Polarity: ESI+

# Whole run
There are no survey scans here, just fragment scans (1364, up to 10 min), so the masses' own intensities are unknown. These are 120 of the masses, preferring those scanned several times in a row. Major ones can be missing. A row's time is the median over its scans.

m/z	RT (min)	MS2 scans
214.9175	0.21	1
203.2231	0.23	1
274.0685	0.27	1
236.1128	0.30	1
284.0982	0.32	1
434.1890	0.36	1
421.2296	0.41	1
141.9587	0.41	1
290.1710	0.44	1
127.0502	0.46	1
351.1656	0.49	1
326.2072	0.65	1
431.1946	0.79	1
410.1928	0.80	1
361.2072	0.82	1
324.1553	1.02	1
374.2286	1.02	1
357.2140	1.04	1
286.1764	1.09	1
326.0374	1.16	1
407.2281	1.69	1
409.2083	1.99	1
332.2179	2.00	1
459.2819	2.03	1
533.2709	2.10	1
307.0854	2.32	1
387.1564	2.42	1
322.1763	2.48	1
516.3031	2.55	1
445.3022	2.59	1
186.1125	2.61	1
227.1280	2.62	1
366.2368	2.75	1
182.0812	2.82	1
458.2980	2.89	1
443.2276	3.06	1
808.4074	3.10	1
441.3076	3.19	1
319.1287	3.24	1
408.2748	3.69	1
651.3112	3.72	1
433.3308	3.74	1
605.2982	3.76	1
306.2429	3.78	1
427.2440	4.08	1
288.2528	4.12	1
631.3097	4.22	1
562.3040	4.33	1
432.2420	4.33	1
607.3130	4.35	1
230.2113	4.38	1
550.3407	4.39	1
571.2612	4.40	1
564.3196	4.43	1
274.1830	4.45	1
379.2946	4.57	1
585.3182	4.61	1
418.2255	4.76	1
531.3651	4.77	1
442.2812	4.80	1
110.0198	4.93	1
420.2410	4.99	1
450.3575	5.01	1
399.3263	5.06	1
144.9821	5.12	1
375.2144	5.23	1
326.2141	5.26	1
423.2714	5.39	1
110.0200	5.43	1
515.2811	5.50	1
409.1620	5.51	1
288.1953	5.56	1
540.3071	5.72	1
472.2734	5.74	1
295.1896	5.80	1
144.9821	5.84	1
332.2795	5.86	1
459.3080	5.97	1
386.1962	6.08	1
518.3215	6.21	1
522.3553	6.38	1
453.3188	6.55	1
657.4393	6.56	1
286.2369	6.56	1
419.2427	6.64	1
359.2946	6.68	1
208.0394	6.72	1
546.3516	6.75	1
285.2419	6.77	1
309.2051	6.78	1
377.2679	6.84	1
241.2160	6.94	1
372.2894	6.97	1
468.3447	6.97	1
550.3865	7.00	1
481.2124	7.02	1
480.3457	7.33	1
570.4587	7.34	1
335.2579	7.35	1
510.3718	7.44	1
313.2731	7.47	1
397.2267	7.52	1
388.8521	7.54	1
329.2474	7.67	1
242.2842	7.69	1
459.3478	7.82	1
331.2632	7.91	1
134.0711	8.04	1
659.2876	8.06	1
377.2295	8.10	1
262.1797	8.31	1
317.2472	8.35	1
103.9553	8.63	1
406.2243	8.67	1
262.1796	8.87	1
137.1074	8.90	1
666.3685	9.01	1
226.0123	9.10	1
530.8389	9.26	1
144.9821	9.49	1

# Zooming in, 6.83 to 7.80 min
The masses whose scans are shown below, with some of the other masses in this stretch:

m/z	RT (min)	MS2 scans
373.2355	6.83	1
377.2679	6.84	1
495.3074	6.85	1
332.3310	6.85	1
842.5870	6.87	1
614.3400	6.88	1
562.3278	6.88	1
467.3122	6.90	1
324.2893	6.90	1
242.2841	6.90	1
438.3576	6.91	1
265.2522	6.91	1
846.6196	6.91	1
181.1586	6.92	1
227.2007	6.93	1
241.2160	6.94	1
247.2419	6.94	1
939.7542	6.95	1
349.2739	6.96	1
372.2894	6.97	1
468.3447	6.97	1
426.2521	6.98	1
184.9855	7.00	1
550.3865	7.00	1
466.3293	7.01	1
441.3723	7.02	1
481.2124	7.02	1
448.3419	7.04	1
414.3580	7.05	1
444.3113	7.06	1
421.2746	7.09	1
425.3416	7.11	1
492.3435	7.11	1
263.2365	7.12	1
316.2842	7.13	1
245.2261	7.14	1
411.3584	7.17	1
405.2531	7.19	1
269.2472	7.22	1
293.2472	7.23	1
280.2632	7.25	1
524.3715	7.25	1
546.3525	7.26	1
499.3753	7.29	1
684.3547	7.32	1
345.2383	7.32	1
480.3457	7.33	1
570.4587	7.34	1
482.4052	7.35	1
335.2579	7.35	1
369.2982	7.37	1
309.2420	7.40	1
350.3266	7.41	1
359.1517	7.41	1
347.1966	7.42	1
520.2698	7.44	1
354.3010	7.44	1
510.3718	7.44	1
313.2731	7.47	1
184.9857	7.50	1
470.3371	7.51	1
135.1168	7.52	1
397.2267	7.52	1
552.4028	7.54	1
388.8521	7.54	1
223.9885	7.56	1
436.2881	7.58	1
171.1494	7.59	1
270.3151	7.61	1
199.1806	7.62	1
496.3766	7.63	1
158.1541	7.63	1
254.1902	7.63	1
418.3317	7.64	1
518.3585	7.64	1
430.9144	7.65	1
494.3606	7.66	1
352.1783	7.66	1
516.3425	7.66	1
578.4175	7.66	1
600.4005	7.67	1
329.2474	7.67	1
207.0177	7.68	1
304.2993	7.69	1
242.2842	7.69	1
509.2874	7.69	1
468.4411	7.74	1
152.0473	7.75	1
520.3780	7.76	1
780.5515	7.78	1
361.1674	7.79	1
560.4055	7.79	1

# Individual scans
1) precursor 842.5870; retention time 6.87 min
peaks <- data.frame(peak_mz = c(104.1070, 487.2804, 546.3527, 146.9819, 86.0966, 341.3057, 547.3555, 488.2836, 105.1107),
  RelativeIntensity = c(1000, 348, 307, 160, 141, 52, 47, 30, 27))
Small ions: 104.1070 C5H14NO+, 86.0966 C5H12N+. No formula scored well. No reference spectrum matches.

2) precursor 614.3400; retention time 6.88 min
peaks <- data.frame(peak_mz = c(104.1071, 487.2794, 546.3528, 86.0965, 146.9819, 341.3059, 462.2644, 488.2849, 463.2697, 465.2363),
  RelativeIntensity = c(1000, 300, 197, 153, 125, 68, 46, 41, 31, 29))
Small ions: 104.1071 C5H14NO+, 86.0965 C5H12N+. No formula scored well. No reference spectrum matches.

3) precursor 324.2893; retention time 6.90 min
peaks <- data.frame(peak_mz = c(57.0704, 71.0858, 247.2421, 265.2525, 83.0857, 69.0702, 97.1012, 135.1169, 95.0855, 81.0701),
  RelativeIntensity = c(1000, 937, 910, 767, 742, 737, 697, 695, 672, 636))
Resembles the [M+H]+ spectrum of FA 18:1 amide (m/z 282.2791); the precursor differs by +C2H2O. Ion C20H38NO2+, neutral C20H37NO2. Most simply an acetyl group added, position undetermined. The link is tentative.
Peaks: 57.0704 C4H9+ | 69.0702 C5H9+ | 71.0858 C5H11+ | 81.0701 C6H9+ | 83.0857 C6H11+ | 95.0855 C7H11+ | 97.1012 C7H13+ | 135.1169 C10H15+ | 247.2421 C18H31+ loss of C2H7NO2 | 265.2525 C18H33O+ loss of C2H5NO

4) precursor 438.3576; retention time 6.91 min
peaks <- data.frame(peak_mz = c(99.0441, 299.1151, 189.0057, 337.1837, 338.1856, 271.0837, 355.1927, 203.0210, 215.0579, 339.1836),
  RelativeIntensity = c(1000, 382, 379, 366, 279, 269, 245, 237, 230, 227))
Tentative composition C26H48NO4+. Much of the strong signal is not assigned to this ion.

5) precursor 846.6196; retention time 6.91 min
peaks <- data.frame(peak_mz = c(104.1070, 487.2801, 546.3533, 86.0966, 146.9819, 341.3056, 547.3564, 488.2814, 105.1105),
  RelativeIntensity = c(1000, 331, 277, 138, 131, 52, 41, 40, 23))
Small ions: 104.1070 C5H14NO+, 86.0966 C5H12N+. No formula scored well. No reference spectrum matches.

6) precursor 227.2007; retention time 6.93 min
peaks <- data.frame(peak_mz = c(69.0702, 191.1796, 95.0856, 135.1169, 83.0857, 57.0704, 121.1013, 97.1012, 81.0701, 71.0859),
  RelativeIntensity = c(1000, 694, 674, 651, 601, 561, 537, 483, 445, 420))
The ion is C14H27O2+. (p = 1.00).
Peaks: 57.0704 C4H9+ | 69.0702 C5H9+ | 71.0859 C5H11+ | 81.0701 C6H9+ | 83.0857 C6H11+ | 95.0856 C7H11+ | 97.1012 C7H13+ | 121.1013 C9H13+ | 191.1796 C14H23+ loss of 2 H2O

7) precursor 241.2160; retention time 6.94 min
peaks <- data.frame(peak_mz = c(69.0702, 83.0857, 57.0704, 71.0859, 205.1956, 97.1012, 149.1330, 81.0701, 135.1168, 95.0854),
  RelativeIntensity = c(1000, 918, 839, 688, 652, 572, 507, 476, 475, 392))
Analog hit: 16-hydroxypalmitic acid | O=C(O)CCCCCCCCCCCCCCCO | [M+H-H2O]+ | delta -14.0157 | -CH2. Ion formula C15H29O2+.
Peaks: 57.0704 C4H9+ | 69.0702 C5H9+ | 71.0859 C5H11+ | 81.0701 C6H9+ | 83.0857 C6H11+ | 95.0854 C7H11+ | 97.1012 C7H13+ | 205.1956 C15H25+ loss of 2 H2O

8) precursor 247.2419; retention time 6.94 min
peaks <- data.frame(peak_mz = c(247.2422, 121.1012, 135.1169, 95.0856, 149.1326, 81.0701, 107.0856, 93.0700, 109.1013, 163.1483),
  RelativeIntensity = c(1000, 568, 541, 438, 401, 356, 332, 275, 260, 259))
The ion is C18H31+. (p = 1.00).
Peaks: 81.0701 C6H9+ | 93.0700 C7H9+ | 95.0856 C7H11+ | 107.0856 C8H11+ | 109.1013 C8H13+ | 121.1012 C9H13+ | 135.1169 C10H15+ | 149.1326 C11H17+ loss of C7H14 | 163.1483 C12H19+ loss of C6H12 | 247.2422 precursor

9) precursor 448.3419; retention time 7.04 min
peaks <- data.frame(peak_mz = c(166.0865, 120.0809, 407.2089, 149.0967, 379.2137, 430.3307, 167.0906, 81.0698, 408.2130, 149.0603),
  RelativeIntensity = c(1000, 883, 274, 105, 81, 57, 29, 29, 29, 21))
The ion is C27H46NO4+. (p = 1.00). Class: Carboxylic acids and derivatives.
Peaks: 120.0809 C8H10N+ | 149.0967 C10H13O+ | 166.0865 C9H12NO2+ | 430.3307 C27H44NO3+ loss of H2O

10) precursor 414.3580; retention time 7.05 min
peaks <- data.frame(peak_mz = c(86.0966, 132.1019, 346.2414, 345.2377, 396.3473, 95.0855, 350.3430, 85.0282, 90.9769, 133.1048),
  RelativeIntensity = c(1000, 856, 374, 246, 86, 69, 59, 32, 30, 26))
The ion is C24H48NO4+. (p = 1.00). Class: Carboxylic acids and derivatives.
Peaks: 86.0966 C5H12N+ | 95.0855 C7H11+ | 132.1019 C6H14NO2+ | 350.3430 C23H44NO+ loss of CH2O2 + H2O | 396.3473 C24H46NO3+ loss of H2O

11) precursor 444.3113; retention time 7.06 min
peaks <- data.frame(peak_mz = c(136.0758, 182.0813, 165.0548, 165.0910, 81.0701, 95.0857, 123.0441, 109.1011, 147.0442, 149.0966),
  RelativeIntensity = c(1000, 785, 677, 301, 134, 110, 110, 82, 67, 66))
A weak lead: FA 18:2 amide of tyrosine, C27H41NO4, [M+H]+. (p = 0.59).
Peaks: 81.0701 C6H9+ | 95.0857 C7H11+ | 109.1011 C8H13+ | 123.0441 C7H7O2+ | 136.0758 C8H10NO+ | 147.0442 C9H7O2+ | 149.0966 C10H13O+ | 165.0548 C9H9O3+ | 165.0910 C10H13O2+ | 182.0813 C9H12NO3+

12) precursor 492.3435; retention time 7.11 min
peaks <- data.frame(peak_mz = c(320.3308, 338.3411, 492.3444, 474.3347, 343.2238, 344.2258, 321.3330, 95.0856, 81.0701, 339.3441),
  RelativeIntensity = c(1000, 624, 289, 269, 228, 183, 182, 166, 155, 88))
Lipid LPE O-20:2 (C25H50NO6P, [M+H]+); chains and positions are not fixed. (p = 0.91).
Peaks: 81.0701 C6H9+ | 95.0856 C7H11+ | 320.3308 C22H42N+ | 338.3411 C22H44NO+ | 343.2238 C15H36O6P+ | 474.3347 C25H49NO5P+ loss of H2O | 492.3444 precursor

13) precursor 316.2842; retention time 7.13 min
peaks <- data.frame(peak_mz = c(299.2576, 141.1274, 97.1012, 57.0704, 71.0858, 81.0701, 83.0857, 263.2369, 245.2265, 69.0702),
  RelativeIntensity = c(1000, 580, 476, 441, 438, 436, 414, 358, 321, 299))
Ion C18H38NO3+, likely [M+NH4]+ of C18H34O3; structure open. (p = 0.98). Class: Fatty Acyls.
Peaks: 57.0704 C4H9+ | 69.0702 C5H9+ | 71.0858 C5H11+ | 81.0701 C6H9+ | 83.0857 C6H11+ | 97.1012 C7H13+ | 141.1274 C9H17O+ | 245.2265 C18H29+ | 263.2369 C18H31O+ loss of 2 H2O + NH3 | 299.2576 C18H35O3+ loss of NH3

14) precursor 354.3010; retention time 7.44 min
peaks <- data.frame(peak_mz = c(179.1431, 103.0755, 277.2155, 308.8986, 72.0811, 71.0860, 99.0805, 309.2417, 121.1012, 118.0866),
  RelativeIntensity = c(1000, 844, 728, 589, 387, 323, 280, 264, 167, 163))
The ion is C21H40NO3+. (p = 0.91).
Peaks: 71.0860 C5H11+ | 99.0805 C6H11O+ | 103.0755 C5H11O2+ | 121.1012 C9H13+ | 179.1431 C12H19O+ | 277.2155 C18H29O2+ | 309.2417 C19H33O3+ loss of C2H7N

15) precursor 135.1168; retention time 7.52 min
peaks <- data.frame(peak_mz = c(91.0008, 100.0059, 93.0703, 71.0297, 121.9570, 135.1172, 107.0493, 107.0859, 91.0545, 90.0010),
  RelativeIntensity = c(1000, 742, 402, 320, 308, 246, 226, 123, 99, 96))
Tentative composition C10H15+. May be an in-source fragment. Much of the strong signal is not assigned to this ion.

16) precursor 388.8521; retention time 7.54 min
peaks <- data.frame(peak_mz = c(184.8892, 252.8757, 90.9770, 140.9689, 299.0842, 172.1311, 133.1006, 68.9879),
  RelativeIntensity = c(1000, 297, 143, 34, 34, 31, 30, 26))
Likely inorganic or metal-containing ion. (p = 0.80)

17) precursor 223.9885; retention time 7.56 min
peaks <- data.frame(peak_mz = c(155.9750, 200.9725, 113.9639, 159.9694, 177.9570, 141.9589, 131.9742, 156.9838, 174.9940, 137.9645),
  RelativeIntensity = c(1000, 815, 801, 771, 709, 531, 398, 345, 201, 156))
Likely inorganic or metal-containing ion. (p = 0.80)

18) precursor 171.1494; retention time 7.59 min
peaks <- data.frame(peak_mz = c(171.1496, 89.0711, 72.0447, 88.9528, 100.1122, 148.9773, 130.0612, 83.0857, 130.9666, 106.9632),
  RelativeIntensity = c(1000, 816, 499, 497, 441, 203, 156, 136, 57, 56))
Ion C9H19N2O+, likely [M+H]+ of C9H18N2O; structure open. (p = 0.88).
Peaks: 72.0447 C3H6NO+ loss of C6H13N | 83.0857 C6H11+ loss of C3H8N2O | 89.0711 C3H9N2O+ loss of C6H10 | 100.1122 C6H14N+ loss of C3H5NO | 171.1496 precursor
Ranked candidates for C9H18N2O [M+H]+: 3-Cyclohexyl-1,1-dimethylurea, CN(C)C(=O)NC1CCCCC1: 0.32 | 1-Cyclohexyl-3-ethylurea, CCNC(=O)NC1CCCCC1: 0.04 | not listed: 0.64

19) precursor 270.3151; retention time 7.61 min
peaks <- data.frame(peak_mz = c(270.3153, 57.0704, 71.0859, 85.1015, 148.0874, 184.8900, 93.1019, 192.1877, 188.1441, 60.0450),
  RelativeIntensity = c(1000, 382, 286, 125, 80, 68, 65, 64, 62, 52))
The ion is C18H40N+. (p = 0.94). Class: Organonitrogen compounds. A better scan would help confirm this.
Peaks: 57.0704 C4H9+ | 71.0859 C5H11+ | 85.1015 C6H13+ | 270.3153 precursor

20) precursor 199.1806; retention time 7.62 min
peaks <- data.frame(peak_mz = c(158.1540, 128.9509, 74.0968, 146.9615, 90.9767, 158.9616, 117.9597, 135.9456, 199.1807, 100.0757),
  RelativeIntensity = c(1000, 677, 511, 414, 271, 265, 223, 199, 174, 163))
Tentative composition C11H23N2O+. Much of the strong signal is not assigned to this ion.

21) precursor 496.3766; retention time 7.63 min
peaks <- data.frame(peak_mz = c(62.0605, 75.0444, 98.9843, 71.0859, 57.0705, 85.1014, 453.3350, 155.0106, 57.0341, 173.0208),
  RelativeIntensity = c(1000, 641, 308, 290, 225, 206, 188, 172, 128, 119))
Ion C25H55NO6P+, likely [M+H]+ of C25H54NO6P; structure open. (p = 0.99). Class: Glycerophospholipids.
Peaks: 57.0341 C3H5O+ | 57.0705 C4H9+ | 62.0605 C2H8NO+ | 71.0859 C5H11+ | 75.0444 C3H7O2+ | 85.1014 C6H13+ | 98.9843 H4O4P+ | 155.0106 C3H8O5P+ | 173.0208 C3H10O6P+ | 453.3350 C23H50O6P+ loss of C2H5N

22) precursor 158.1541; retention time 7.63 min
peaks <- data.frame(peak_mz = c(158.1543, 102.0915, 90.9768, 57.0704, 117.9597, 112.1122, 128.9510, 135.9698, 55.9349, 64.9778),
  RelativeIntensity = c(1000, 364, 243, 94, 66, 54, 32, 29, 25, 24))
Ion C9H20NO+, likely [M+H]+ of C9H19NO; structure open. (p = 0.89).
Peaks: 57.0704 C4H9+ | 102.0915 C5H12NO+ loss of C4H8 | 112.1122 C7H14N+ loss of C2H6O | 158.1543 precursor

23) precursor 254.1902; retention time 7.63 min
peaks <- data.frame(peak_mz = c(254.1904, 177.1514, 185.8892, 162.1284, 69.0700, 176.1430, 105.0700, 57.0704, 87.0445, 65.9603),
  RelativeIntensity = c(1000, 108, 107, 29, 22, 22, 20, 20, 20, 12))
Tentative composition C18H24N+. (p = 0.81).
Peaks: 57.0704 C4H9+ | 69.0700 C5H9+ | 105.0700 C8H9+ | 162.1284 C11H16N+ loss of C7H8 | 176.1430 C12H18N+ loss of C6H6 | 177.1514 C12H19N+• | 254.1904 precursor

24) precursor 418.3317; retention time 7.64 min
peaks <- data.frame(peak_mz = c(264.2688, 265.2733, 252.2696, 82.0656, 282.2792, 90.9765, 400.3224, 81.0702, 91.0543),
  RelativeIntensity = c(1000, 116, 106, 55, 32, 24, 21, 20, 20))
Likely CCCCCCCCCCCCCC=CC(O)C(CO)NC(=O)Cc1ccccc1 or a close isomer (C26H43NO3, [M+H]+). (p = 0.78). Class: Benzene and substituted derivatives.
Peaks: 82.0656 C5H8N+ | 252.2696 C17H34N+ | 264.2688 C18H34N+

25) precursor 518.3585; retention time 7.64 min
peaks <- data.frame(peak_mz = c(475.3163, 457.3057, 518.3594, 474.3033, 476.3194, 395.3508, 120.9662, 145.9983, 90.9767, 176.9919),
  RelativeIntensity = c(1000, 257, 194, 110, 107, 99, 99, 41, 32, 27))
Comes out with scan 21, and the two masses fit one molecule, C25H54NO6P, as [M+H]+ there and [M+Na]+ here. Likely the lipid LPE O-20:0 (C25H54NO6P, [M+Na]+). (p = 0.77).
Peaks: 145.9983 C2H6NNaO3P+ | 395.3508 C23H48NaO3+ | 457.3057 C23H47NaO5P+ loss of C2H7NO | 475.3163 C23H49NaO6P+ loss of C2H5N | 518.3594 precursor

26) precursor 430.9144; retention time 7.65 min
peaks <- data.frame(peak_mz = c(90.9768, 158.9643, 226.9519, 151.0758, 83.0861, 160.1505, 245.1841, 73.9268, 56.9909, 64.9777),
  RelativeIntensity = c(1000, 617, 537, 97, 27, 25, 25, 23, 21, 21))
Likely salt cluster ion. (p = 0.84)

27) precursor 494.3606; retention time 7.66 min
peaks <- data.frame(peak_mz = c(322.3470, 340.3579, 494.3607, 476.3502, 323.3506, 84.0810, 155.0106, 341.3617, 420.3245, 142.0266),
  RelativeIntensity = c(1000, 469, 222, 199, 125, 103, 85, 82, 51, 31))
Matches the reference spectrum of LPE O-20:1: C25H52NO6P, ion [M+H]+. Double-bond position and branching are not determined.
Peaks: 155.0106 C3H8O5P+ | 322.3470 C22H44N+ | 340.3579 C22H46NO+ | 420.3245 C22H47NO4P+ loss of C3H6O2 | 476.3502 C25H51NO5P+ loss of H2O | 494.3607 precursor

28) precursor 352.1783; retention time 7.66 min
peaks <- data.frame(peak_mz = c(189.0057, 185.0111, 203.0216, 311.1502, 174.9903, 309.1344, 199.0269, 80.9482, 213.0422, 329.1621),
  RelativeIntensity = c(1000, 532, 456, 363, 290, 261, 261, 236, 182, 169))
Likely metal adduct ion. (p = 0.76)

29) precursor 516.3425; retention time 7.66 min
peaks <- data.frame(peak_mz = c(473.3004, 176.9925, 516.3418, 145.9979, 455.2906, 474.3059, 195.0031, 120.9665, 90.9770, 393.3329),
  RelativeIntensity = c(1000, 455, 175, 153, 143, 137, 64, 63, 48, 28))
Appears at about the same time as scan 27, and the two masses fit one molecule, C25H52NO6P, as [M+H]+ there and [M+Na]+ here. Likely the lipid LPE O-20:1 (C25H52NO6P, [M+Na]+). (p = 0.73).
Peaks: 145.9979 C2H6NNaO3P+ | 176.9925 C3H7NaO5P+ | 195.0031 C3H9NaO6P+ | 455.2906 C23H45NaO5P+ loss of C2H7NO | 473.3004 C23H47NaO6P+ loss of C2H5N | 516.3418 precursor

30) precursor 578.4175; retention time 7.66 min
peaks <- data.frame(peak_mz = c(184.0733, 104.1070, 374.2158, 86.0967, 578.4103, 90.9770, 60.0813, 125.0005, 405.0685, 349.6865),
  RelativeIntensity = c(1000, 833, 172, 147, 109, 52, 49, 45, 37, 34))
[M+H]+ of LPC 22:1, C30H60NO7P (rule-based lipid annotation). The chain is known only by its carbons and double bonds.
Peaks: 60.0813 C3H10N+ | 86.0967 C5H12N+ | 104.1070 C5H14NO+ | 125.0005 C2H6O4P+ | 184.0733 C5H15NO4P+

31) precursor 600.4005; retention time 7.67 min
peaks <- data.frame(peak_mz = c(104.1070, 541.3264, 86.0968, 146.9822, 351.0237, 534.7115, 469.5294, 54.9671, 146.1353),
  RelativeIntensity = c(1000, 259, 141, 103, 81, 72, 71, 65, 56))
Elutes with scan 30, and the two masses fit one molecule, C30H60NO7P, as [M+H]+ there and [M+Na]+ here. That would make the ion C30H60NNaO7P+.
Peaks: 86.0968 C5H12N+ | 104.1070 C5H14NO+ | 146.9822 C2H5NaO4P+ | 541.3264 C27H51NaO7P+ loss of C3H9N

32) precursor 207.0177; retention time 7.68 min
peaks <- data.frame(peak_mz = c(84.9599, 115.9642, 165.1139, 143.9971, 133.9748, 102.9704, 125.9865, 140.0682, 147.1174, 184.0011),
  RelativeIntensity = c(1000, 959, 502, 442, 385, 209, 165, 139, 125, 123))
Likely inorganic or metal-containing ion. A better scan would help confirm this. (p = 0.78)

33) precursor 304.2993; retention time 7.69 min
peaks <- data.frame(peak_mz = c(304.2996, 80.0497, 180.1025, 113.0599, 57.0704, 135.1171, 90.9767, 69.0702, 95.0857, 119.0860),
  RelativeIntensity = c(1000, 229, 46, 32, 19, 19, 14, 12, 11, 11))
Likely Cetylpyridinium, CCCCCCCCCCCCCCCC[n+]1ccccc1 or a close isomer (C21H38N, [M]+). (p = 0.85). Class: Pyridines and derivatives. A better scan would help confirm this.
Peaks: 57.0704 C4H9+ | 69.0702 C5H9+ | 80.0497 C5H6N+ | 95.0857 C7H11+ | 119.0860 C9H11+ | 135.1171 C10H15+ | 304.2996 precursor

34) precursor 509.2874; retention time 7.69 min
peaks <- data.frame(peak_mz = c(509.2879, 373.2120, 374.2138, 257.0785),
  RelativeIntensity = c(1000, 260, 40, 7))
The ion is C29H42NaO6+. Another ion of the same compound would help confirm this.

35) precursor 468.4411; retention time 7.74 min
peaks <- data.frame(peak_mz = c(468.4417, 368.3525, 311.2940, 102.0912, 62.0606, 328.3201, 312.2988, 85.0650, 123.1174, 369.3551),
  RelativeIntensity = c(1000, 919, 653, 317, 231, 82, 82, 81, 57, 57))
Likely CCCCCCCCCCCCCCCCCC(=O)OCCN1C(C)(C)CC(O)CC1(C)C or a close isomer (C29H57NO3, [M+H]+). (p = 0.71). Class: Fatty Acyls.
Peaks: 62.0606 C2H8NO+ | 85.0650 C5H9O+ | 102.0912 C5H12NO+ | 123.1174 C9H15+ | 311.2940 C20H39O2+ | 328.3201 C20H42NO2+ | 368.3525 C23H46NO2+ | 468.4417 precursor

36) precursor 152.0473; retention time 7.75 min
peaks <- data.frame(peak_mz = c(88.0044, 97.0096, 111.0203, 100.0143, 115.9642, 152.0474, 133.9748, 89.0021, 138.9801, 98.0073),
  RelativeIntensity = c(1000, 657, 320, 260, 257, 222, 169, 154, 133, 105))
Tentative composition C6H11KNO+. Another ion of the same compound would help confirm this. Much of the strong signal is not assigned to this ion.

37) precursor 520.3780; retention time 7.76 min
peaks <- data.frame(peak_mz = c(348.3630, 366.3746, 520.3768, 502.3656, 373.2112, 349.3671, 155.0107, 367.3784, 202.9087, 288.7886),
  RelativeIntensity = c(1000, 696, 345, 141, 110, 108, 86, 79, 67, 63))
Likely the lipid LPE O-22:2 (C27H54NO6P, [M+H]+). (p = 0.86).
Peaks: 155.0107 C3H8O5P+ | 348.3630 C24H46N+ | 366.3746 C24H48NO+ | 502.3656 C27H53NO5P+ loss of H2O | 520.3768 precursor

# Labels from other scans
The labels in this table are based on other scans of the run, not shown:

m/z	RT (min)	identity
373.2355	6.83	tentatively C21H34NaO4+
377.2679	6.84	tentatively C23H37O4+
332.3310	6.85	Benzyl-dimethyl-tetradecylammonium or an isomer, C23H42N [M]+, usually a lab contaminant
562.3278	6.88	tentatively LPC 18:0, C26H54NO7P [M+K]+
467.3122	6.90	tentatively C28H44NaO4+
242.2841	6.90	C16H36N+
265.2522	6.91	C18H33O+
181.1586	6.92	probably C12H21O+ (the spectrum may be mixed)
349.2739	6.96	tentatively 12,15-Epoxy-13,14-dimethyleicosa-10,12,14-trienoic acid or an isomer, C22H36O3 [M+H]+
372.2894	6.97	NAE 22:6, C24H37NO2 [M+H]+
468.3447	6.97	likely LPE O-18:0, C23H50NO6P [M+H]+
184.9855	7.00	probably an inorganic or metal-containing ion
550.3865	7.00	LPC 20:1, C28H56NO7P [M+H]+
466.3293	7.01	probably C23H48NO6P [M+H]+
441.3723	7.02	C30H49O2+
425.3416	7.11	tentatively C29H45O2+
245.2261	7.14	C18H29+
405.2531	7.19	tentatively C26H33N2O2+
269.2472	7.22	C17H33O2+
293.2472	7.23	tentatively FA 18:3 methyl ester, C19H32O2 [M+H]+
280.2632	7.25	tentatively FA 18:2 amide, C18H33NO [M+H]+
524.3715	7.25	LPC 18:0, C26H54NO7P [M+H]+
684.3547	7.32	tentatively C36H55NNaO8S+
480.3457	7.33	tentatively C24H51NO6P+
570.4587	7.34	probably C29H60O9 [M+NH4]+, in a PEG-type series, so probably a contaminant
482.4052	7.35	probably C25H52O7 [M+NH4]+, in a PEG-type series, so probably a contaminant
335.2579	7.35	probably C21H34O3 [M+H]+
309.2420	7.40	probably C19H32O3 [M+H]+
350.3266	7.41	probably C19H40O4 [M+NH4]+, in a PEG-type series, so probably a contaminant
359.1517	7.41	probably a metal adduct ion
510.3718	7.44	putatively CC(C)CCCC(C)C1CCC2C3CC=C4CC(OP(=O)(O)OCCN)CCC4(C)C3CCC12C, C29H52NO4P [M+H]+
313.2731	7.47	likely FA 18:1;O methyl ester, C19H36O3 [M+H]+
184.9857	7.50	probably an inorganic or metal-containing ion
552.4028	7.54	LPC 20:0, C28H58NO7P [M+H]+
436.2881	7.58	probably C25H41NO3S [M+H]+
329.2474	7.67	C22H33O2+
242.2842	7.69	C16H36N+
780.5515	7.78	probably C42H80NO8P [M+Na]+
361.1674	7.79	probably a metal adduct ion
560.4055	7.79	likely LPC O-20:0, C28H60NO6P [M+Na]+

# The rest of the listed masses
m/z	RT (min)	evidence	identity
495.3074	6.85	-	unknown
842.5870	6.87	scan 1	unknown
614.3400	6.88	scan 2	unknown
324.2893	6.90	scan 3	probably C20H37NO2 [M+H]+
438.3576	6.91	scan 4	tentatively C26H48NO4+ (the spectrum may be mixed)
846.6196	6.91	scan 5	unknown
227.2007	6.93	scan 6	C14H27O2+
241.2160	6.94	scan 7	C15H29O2+
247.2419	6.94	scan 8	C18H31+
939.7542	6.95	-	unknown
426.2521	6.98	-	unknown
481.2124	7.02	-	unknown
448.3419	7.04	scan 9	C27H46NO4+
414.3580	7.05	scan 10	C24H48NO4+
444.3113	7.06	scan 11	tentatively FA 18:2 amide of tyrosine, C27H41NO4 [M+H]+
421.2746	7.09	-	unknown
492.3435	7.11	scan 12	LPE O-20:2, C25H50NO6P [M+H]+
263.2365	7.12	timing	probably [M+H-2H2O]+ of the molecule that gives 316.2842 (C18H34O3)
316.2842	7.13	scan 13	probably C18H34O3 [M+NH4]+
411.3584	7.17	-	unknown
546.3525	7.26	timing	probably [M+Na]+ of the molecule that gives 524.3715 (LPC 18:0)
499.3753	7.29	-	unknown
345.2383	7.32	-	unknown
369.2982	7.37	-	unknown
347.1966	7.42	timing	probably [M+K]+ of the molecule that gives 309.2420 (C19H32O3)
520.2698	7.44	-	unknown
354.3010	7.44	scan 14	C21H40NO3+
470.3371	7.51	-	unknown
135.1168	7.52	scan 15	tentatively C10H15+ (the spectrum may be mixed)
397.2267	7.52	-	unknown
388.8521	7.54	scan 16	probably an inorganic or metal-containing ion
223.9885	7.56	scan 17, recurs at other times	probably an inorganic or metal-containing ion (perhaps background, or a peak's tail)
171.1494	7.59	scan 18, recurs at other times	probably C9H18N2O [M+H]+ (perhaps background, or a peak's tail)
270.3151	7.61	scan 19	probably C18H40N+
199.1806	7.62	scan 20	tentatively C11H23N2O+ (the spectrum may be mixed)
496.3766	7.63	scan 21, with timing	probably [M+H]+ of the molecule that gives 518.3585 (likely LPE O-20:0)
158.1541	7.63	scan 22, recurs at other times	probably C9H19NO [M+H]+ (perhaps background, or a peak's tail)
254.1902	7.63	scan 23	tentatively C18H24N+
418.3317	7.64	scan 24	likely CCCCCCCCCCCCCC=CC(O)C(CO)NC(=O)Cc1ccccc1 or an isomer, C26H43NO3 [M+H]+
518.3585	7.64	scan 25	likely LPE O-20:0, C25H54NO6P [M+Na]+
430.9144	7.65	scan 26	probably a salt cluster ion
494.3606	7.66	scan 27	putatively LPE O-20:1, C25H52NO6P [M+H]+
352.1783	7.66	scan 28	probably a metal adduct ion
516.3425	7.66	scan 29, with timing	probably [M+Na]+ of the molecule that gives 494.3606 (putatively LPE O-20:1)
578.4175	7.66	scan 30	LPC 22:1, C30H60NO7P [M+H]+
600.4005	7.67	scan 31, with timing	probably [M+Na]+ of the molecule that gives 578.4175 (LPC 22:1)
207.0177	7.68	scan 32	probably an inorganic or metal-containing ion
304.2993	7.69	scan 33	likely Cetylpyridinium or an isomer, C21H38N [M]+, usually a lab contaminant
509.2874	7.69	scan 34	probably C29H42NaO6+
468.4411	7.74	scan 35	likely CCCCCCCCCCCCCCCCCC(=O)OCCN1C(C)(C)CC(O)CC1(C)C or an isomer, C29H57NO3 [M+H]+, usually a lab contaminant
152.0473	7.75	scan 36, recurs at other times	tentatively C6H11KNO+ (the spectrum may be mixed) (perhaps background, or a peak's tail)
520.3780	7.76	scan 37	likely LPE O-22:2, C27H54NO6P [M+H]+

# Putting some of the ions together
- At 7.13 min, 2 masses probably come from one molecule, C18H34O3: 316.2842 [M+NH4]+ and 263.2365 [M+H-2H2O]+.
- At 7.25 min, 2 masses probably come from one molecule, LPC 18:0 (C26H54NO7P): 524.3715 [M+H]+ and 546.3525 [M+Na]+.
- At 7.40 min, 2 masses probably come from one molecule, C19H32O3: 309.2420 [M+H]+ and 347.1966 [M+K]+.
- At 7.64 min, 2 masses probably come from one molecule, likely LPE O-20:0 (C25H54NO6P): 518.3585 [M+Na]+ and 496.3766 [M+H]+.
- At 7.66 min, 2 masses probably come from one molecule, putatively LPE O-20:1 (C25H52NO6P): 494.3606 [M+H]+ and 516.3425 [M+Na]+.
- At 7.66 min, 2 masses probably come from one molecule, LPC 22:1 (C30H60NO7P): 578.4175 [M+H]+ and 600.4005 [M+Na]+.